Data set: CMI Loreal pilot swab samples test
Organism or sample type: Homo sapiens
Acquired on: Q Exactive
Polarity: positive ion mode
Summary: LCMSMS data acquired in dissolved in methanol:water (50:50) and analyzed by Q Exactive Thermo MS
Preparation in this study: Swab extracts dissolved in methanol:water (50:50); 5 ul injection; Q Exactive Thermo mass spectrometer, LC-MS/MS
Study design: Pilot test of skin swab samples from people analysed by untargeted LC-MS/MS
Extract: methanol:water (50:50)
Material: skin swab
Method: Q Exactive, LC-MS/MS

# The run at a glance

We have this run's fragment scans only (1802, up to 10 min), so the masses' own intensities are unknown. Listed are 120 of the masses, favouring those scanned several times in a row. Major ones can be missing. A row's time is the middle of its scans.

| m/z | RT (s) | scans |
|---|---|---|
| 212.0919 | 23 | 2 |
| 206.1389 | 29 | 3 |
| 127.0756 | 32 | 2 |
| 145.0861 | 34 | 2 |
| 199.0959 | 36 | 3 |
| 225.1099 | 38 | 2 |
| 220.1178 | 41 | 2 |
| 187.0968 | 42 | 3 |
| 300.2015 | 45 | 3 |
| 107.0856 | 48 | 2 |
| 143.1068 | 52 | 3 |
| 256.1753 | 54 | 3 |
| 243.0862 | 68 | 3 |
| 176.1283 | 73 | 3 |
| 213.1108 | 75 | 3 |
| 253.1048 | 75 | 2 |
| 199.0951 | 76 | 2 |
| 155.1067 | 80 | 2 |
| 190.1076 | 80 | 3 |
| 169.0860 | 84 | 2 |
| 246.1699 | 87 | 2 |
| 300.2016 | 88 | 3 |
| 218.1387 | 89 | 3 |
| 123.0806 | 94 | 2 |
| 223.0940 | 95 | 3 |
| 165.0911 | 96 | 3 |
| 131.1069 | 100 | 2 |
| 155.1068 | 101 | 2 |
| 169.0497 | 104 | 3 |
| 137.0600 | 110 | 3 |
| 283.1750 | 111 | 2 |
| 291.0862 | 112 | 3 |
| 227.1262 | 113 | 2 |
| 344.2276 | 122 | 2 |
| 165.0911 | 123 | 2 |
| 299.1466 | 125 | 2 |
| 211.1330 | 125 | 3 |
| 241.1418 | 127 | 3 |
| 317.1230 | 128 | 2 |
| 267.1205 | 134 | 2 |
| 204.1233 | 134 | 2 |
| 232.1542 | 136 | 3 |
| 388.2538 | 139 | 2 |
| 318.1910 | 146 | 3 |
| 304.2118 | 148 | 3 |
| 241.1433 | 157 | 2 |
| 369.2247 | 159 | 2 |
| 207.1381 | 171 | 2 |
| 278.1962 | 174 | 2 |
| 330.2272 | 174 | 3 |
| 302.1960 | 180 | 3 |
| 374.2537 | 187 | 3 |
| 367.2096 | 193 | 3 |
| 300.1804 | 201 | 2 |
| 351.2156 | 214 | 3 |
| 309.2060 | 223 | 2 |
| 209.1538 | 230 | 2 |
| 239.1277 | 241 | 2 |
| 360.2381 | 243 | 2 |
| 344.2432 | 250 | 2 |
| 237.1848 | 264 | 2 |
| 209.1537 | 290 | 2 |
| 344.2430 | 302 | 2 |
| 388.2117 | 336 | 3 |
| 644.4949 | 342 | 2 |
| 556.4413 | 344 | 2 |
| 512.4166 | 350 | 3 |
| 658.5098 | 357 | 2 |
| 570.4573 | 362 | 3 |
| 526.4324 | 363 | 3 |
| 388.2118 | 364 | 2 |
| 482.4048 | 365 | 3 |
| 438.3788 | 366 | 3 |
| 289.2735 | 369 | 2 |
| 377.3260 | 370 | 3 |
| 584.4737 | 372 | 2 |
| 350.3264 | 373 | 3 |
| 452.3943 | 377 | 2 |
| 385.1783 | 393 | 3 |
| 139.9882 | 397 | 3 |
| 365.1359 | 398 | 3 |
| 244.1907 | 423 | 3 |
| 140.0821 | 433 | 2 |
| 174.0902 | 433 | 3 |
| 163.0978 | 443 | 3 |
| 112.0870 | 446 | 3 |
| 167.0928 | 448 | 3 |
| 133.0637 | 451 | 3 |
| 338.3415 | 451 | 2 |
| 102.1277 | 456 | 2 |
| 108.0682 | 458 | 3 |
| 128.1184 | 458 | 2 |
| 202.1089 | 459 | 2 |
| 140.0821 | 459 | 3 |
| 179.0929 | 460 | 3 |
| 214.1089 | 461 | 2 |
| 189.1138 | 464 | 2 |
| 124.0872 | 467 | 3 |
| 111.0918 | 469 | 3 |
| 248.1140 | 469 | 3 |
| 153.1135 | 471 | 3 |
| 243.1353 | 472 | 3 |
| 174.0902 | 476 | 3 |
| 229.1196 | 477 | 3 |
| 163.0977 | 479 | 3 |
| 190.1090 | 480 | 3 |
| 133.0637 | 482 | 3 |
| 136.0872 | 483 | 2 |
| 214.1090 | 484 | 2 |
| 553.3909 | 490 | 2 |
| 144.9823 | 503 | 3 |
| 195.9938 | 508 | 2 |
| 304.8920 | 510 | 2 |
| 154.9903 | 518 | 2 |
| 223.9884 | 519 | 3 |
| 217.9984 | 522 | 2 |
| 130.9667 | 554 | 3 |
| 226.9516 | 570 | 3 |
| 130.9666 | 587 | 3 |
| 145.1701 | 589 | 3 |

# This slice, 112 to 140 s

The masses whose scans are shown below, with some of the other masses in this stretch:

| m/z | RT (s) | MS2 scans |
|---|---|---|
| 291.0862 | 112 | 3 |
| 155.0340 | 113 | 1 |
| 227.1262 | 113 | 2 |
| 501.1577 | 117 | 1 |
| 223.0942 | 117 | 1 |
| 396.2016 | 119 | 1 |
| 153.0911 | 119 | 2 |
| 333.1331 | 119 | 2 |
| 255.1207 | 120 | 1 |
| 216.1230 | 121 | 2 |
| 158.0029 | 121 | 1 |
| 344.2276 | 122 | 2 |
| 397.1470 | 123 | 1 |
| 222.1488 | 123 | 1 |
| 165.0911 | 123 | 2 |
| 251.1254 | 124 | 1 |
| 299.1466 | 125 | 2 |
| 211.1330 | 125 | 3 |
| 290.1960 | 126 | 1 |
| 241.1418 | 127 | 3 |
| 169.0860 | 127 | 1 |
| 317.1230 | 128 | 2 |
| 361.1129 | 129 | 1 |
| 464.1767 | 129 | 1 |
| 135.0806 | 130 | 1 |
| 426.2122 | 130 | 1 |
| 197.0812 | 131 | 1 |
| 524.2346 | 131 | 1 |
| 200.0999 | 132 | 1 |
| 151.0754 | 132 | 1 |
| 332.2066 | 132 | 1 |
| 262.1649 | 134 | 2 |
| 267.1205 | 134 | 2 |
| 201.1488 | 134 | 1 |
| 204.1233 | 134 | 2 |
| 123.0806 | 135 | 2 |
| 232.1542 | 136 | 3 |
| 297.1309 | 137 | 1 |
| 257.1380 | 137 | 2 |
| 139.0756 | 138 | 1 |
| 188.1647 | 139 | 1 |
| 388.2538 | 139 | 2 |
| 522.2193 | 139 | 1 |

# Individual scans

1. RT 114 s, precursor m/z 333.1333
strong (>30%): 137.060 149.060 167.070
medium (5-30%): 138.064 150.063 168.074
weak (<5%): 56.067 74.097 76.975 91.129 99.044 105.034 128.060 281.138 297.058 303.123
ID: The ion is C18H21O6+. Confidence 1.00.
Peak assignments:
99.044 C5H7O2+
137.060 C8H9O2+
149.060 C9H9O2+
167.070 C9H11O3+

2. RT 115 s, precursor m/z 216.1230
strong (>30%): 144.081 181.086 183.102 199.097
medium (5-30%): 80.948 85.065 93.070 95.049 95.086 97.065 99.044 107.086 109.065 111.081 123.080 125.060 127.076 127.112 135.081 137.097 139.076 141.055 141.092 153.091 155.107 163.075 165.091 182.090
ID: The ion is C10H18NO4+. Confidence 1.00.
Peak assignments:
85.065 C5H9O+
93.070 C7H9+
95.049 C6H7O+
95.086 C7H11+
97.065 C6H9O+
99.044 C5H7O2+
107.086 C8H11+
109.065 C7H9O+
111.081 C7H11O+
123.080 C8H11O+
125.060 C7H9O2+
127.076 C7H11O2+
127.112 C8H15O+
135.081 C9H11O+
137.097 C9H13O+
139.076 C8H11O2+
141.055 C7H9O3+
141.092 C8H13O2+
153.091 C9H13O2+
155.107 C9H15O2+
163.075 C10H11O2+
181.086 C10H13O3+
199.097 C10H15O4+

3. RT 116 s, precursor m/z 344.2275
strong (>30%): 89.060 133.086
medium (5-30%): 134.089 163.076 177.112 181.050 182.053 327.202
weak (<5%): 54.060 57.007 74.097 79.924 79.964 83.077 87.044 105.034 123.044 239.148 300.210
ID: heptaethylene glycol, OCCOCCOCCOCCOCCOCCOCCO; C14H30O8, [M+NH4]+. No standard was run. Confidence 0.94. Class: Organooxygen compounds.
Peak assignments:
87.044 C4H7O2+
89.060 C4H9O2+
105.034 C7H5O+
123.044 C7H7O2+
133.086 C6H13O3+
163.076 C10H11O2+
177.112 C8H17O4+
327.202 C14H31O8+
Possible structures for C14H30O8 [M+NH4]+ (probability):
heptaethylene glycol, OCCOCCOCCOCCOCCOCCOCCO, p=0.94
not listed, p=0.06

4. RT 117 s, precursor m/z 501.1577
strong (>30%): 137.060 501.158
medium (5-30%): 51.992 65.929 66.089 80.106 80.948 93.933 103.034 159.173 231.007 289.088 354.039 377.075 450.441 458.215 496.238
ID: The ion is C20H30NaO13+. This scan alone may not settle the call.

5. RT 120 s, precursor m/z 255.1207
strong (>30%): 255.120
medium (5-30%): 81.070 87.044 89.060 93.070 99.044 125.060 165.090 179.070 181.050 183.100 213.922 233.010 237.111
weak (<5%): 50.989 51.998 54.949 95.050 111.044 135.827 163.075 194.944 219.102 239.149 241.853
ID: Losses from the precursor: H2O to 237.111. Small ions: 99.044 C5H7O2+, 93.070 C7H9+, 89.060 C4H9O2+, 87.044 C4H7O2+, 81.070 C6H9+. Commonly read as 89.060 (polyethylene glycol unit), though other structures fit.

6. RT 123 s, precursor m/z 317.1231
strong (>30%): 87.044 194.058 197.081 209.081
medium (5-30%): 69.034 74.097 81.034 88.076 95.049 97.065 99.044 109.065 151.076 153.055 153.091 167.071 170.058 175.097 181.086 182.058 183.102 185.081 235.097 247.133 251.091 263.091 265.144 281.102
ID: Ion C14H21O8+, likely [M+H]+ of C14H20O8; structure open. Confidence 0.95.
Peak assignments:
69.034 C4H5O+
81.034 C5H5O+
87.044 C4H7O2+
95.049 C6H7O+
97.065 C6H9O+
99.044 C5H7O2+
109.065 C7H9O+
151.076 C9H11O2+
153.055 C8H9O3+
153.091 C9H13O2+
167.071 C9H11O3+
175.097 C8H15O4+
181.086 C10H13O3+
182.058 C9H10O4+•
183.102 C10H15O3+
185.081 C9H13O4+
194.058 C10H10O4+•
197.081 C10H13O4+
209.081 C11H13O4+
235.097 C13H15O4+
251.091 C13H15O5+
263.091 C14H15O5+
281.102 C14H17O6+
Possible structures for C14H20O8 [M+H]+ (probability):
COc1cc(OC2OC(CO)C(O)C2O)cc(OC)c1OC (in silico), p=0.13
not listed, p=0.87

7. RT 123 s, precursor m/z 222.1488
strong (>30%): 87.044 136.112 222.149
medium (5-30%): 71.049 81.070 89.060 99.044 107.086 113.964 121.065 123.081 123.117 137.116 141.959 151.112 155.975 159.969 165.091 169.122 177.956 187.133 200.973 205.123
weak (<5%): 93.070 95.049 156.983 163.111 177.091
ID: Best ion formula, uncertain: C13H20NO2+. Confidence 0.72.
Peak assignments:
71.049 C4H7O+
81.070 C6H9+
87.044 C4H7O2+
93.070 C7H9+
95.049 C6H7O+
99.044 C5H7O2+
107.086 C8H11+
121.065 C8H9O+
123.081 C8H11O+
123.117 C9H15+
136.112 C9H14N+
151.112 C10H15O+
163.111 C11H15O+
165.091 C10H13O2+
169.122 C10H17O2+
177.091 C11H13O2+
205.123 C13H17O2+
222.149 precursor

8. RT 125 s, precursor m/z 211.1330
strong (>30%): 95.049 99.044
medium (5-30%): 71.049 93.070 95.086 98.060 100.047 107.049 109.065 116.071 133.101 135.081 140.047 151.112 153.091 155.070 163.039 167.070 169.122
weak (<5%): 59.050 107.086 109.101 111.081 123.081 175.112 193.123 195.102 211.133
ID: The ion is C12H19O3+. Confidence 1.00.
Peak assignments:
59.050 C3H7O+
71.049 C4H7O+
93.070 C7H9+
95.049 C6H7O+
95.086 C7H11+
99.044 C5H7O2+
107.049 C7H7O+
107.086 C8H11+
109.065 C7H9O+
123.081 C8H11O+
133.101 C10H13+
135.081 C9H11O+
151.112 C10H15O+
153.091 C9H13O2+
155.070 C8H11O3+
167.070 C9H11O3+
169.122 C10H17O2+
175.112 C12H15O+
193.123 C12H17O2+
211.133 precursor

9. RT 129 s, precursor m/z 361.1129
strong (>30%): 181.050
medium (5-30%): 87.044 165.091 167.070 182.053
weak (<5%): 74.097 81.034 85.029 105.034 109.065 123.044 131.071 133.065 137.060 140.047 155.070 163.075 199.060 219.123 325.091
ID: [M+H]+ of C15H20O10; a weak lead is COc1cc(C(=O)OCC2OC(O)C(O)C(O)C2O)cc(OC)c1O or something close to it. Confidence 0.51.
Peak assignments:
87.044 C4H7O2+
155.070 C8H11O3+
163.075 C10H11O2+
165.091 C10H13O2+
167.070 C9H11O3+
181.050 C9H9O4+

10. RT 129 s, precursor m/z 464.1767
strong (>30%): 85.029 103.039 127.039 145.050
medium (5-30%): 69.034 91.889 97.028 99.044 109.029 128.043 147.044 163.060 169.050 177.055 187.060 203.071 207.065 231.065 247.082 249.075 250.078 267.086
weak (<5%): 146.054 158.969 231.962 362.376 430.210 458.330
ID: [M+NH4]+ of C19H26O12; a weak lead is COc1cc(OC2OC(COC(=O)CC(C)(O)CC(=O)O)C(O)C(O)C2O)ccc1O or something close to it. Confidence 0.51.
Peak assignments:
69.034 C4H5O+
85.029 C4H5O2+
97.028 C5H5O2+
99.044 C5H7O2+
103.039 C4H7O3+
109.029 C6H5O2+
127.039 C6H7O3+
145.050 C6H9O4+
147.044 C9H7O2+
163.060 C6H11O5+
169.050 C8H9O4+
177.055 C10H9O3+
187.060 C8H11O5+
203.071 C12H11O3+
207.065 C11H11O4+
231.065 C13H11O4+
247.082 C10H15O7+
249.075 C13H13O5+
267.086 C13H15O6+
Possible structures for C19H26O12 [M+NH4]+ (probability):
COc1cc(OC2OC(COC(=O)CC(C)(O)CC(=O)O)C(O)C(O)C2O)ccc1O, p=0.28
not listed, p=0.72

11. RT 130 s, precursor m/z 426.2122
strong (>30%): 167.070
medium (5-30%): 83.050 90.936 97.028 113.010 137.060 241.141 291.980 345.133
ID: The ion is C21H32NO8+. Confidence 0.99.
Peak assignments:
97.028 C5H5O2+
137.060 C8H9O2+
167.070 C9H11O3+
345.133 C19H21O6+

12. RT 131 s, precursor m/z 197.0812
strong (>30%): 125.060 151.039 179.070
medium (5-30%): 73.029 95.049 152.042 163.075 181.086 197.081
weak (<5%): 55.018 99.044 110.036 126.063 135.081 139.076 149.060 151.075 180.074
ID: The ion is C10H13O4+. Confidence 1.00. Class: Organooxygen compounds.
Peak assignments:
73.029 C3H5O2+
95.049 C6H7O+
99.044 C5H7O2+
125.060 C7H9O2+
135.081 C9H11O+
151.039 C8H7O3+
179.070 C10H11O3+
197.081 precursor

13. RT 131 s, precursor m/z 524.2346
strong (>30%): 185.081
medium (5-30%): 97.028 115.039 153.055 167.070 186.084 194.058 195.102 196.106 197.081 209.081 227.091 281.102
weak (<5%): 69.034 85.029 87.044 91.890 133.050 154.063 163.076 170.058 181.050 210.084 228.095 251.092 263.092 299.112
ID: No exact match. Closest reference: Kelampayoside A, COc1cc(OC2OC(COC3OCC(O)(CO)C3O)C(O)C(O)C2O)cc(OC)c1OC ([M+NH4]+ 496.2025), shifted by +28.0313 (+C2H4). (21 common, 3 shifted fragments) Formula C22H34O13, [M+NH4]+. The formula is firmer than the structure.
Peak assignments:
69.034 C4H5O+
85.029 C4H5O2+
87.044 C4H7O2+
97.028 C5H5O2+
115.039 C5H7O3+
133.050 C5H9O4+
153.055 C8H9O3+
167.070 C9H11O3+
185.081 C9H13O4+
195.102 C11H15O3+
197.081 C10H13O4+
209.081 C11H13O4+
227.091 C11H15O5+
251.092 C13H15O5+
263.092 C14H15O5+
281.102 C14H17O6+
299.112 C14H19O7+

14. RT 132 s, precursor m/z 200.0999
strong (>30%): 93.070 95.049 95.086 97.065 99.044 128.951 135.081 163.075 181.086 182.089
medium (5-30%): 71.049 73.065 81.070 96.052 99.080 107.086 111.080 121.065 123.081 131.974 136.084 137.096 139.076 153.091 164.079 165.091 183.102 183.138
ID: Ion C10H15O4+, likely [M+H]+ of C10H14O4; structure open. The selected precursor is its M+1 isotope peak. Confidence 0.79.

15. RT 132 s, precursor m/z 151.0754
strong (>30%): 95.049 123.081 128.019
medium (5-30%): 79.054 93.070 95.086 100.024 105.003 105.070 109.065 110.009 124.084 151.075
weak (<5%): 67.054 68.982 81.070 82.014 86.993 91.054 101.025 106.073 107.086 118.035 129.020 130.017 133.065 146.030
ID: The ion is C9H11O2+. Confidence 0.96.
Peak assignments:
67.054 C5H7+
79.054 C6H7+
81.070 C6H9+
93.070 C7H9+
95.049 C6H7O+
95.086 C7H11+
105.070 C8H9+
107.086 C8H11+
109.065 C7H9O+
123.081 C8H11O+
151.075 precursor

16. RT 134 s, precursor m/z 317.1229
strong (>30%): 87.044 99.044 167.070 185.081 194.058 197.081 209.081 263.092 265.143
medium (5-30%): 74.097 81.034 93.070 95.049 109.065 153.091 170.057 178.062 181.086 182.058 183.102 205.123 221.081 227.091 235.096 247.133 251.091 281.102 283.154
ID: Ion C14H21O8+, likely [M+H]+ of C14H20O8; structure open. Confidence 0.98.
Peak assignments:
81.034 C5H5O+
87.044 C4H7O2+
93.070 C7H9+
95.049 C6H7O+
99.044 C5H7O2+
109.065 C7H9O+
153.091 C9H13O2+
167.070 C9H11O3+
170.057 C8H10O4+•
178.062 C10H10O3+•
181.086 C10H13O3+
182.058 C9H10O4+•
183.102 C10H15O3+
185.081 C9H13O4+
194.058 C10H10O4+•
197.081 C10H13O4+
205.123 C13H17O2+
209.081 C11H13O4+
221.081 C12H13O4+
227.091 C11H15O5+
235.096 C13H15O4+
251.091 C13H15O5+
263.092 C14H15O5+
281.102 C14H17O6+

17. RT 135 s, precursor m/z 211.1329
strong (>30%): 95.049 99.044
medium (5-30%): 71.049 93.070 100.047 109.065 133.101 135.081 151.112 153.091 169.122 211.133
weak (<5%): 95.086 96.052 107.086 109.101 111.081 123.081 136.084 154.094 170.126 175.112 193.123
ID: The ion is C12H19O3+. Confidence 1.00.
Peak assignments:
71.049 C4H7O+
93.070 C7H9+
95.049 C6H7O+
95.086 C7H11+
99.044 C5H7O2+
109.065 C7H9O+
133.101 C10H13+
135.081 C9H11O+
151.112 C10H15O+
153.091 C9H13O2+
169.122 C10H17O2+
211.133 precursor

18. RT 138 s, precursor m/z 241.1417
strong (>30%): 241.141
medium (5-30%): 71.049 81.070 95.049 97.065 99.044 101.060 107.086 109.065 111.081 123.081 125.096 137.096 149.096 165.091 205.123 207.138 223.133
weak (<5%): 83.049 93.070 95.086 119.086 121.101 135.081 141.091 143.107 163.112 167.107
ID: Small ions: 167.107 C10H15O2+, 165.091 C10H13O2+, 163.112 C11H15O+, 149.096 C10H13O+, 143.107 C8H15O2+, 135.081 C9H11O+, 125.096 C8H13O+, 123.081 C8H11O+, 121.101 C9H13+, 119.086 C9H11+, 111.081 C7H11O+, 109.065 C7H9O+, 107.086 C8H11+, 101.060 C5H9O2+, 99.044 C5H7O2+, 97.065 C6H9O+, 95.086 C7H11+, 95.049 C6H7O+, 93.070 C7H9+, 83.049 C5H7O+, 81.070 C6H9+, 71.049 C4H7O+.

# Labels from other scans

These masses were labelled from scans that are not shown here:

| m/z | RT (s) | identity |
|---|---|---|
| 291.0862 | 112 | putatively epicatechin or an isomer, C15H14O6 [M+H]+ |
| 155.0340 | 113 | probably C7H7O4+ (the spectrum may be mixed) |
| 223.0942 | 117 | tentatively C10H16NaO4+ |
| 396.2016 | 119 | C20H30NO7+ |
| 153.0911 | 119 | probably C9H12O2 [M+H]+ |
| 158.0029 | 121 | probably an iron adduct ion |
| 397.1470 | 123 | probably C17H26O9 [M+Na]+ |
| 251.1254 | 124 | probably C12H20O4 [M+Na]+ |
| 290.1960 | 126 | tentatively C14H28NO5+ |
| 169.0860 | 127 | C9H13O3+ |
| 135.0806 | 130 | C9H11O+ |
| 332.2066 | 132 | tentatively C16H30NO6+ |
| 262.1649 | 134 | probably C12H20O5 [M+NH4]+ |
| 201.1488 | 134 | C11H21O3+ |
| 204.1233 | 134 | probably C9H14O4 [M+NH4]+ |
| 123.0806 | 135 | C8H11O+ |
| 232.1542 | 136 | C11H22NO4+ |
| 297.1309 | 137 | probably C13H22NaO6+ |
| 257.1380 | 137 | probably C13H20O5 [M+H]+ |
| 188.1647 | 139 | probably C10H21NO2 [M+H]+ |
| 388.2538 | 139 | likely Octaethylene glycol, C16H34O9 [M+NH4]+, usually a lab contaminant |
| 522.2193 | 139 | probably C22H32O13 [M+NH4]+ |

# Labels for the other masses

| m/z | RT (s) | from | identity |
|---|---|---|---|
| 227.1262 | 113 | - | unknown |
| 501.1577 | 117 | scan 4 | probably C20H30NaO13+ |
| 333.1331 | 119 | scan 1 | C18H21O6+ |
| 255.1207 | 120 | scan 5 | unknown |
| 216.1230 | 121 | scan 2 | C10H18NO4+ |
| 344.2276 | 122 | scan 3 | heptaethylene glycol, C14H30O8 [M+NH4]+, usually a lab contaminant |
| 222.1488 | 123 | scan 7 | tentatively C13H20NO2+ |
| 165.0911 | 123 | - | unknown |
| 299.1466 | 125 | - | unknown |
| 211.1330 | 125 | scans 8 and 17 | C12H19O3+ |
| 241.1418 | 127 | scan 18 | unknown |
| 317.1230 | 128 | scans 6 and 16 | probably C14H20O8 [M+H]+ |
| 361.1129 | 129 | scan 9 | tentatively COc1cc(C(=O)OCC2OC(O)C(O)C(O)C2O)cc(OC)c1O or an isomer, C15H20O10 [M+H]+ |
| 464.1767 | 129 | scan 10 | tentatively COc1cc(OC2OC(COC(=O)CC(C)(O)CC(=O)O)C(O)C(O)C2O)ccc1O or an isomer, C19H26O12 [M+NH4]+ |
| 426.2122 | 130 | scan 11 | C21H32NO8+ |
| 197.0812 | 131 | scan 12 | C10H13O4+ |
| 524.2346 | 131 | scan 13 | probably C22H34O13 [M+NH4]+ |
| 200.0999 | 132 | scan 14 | perhaps an isotope peak of C10H15O4+ |
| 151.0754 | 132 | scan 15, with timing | probably [M+H-2H2O]+ of the molecule that gives 204.1233 (C9H14O4) |
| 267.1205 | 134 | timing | probably [M+Na]+ of the molecule that gives 262.1649 (C12H20O5) |
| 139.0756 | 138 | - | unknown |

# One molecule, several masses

- At 134 s, 2 masses probably come from one molecule, C12H20O5: 262.1649 [M+NH4]+ and 267.1205 [M+Na]+.
- At 134 s, 2 masses probably come from one molecule, C9H14O4: 204.1233 [M+NH4]+ and 151.0754 [M+H-2H2O]+.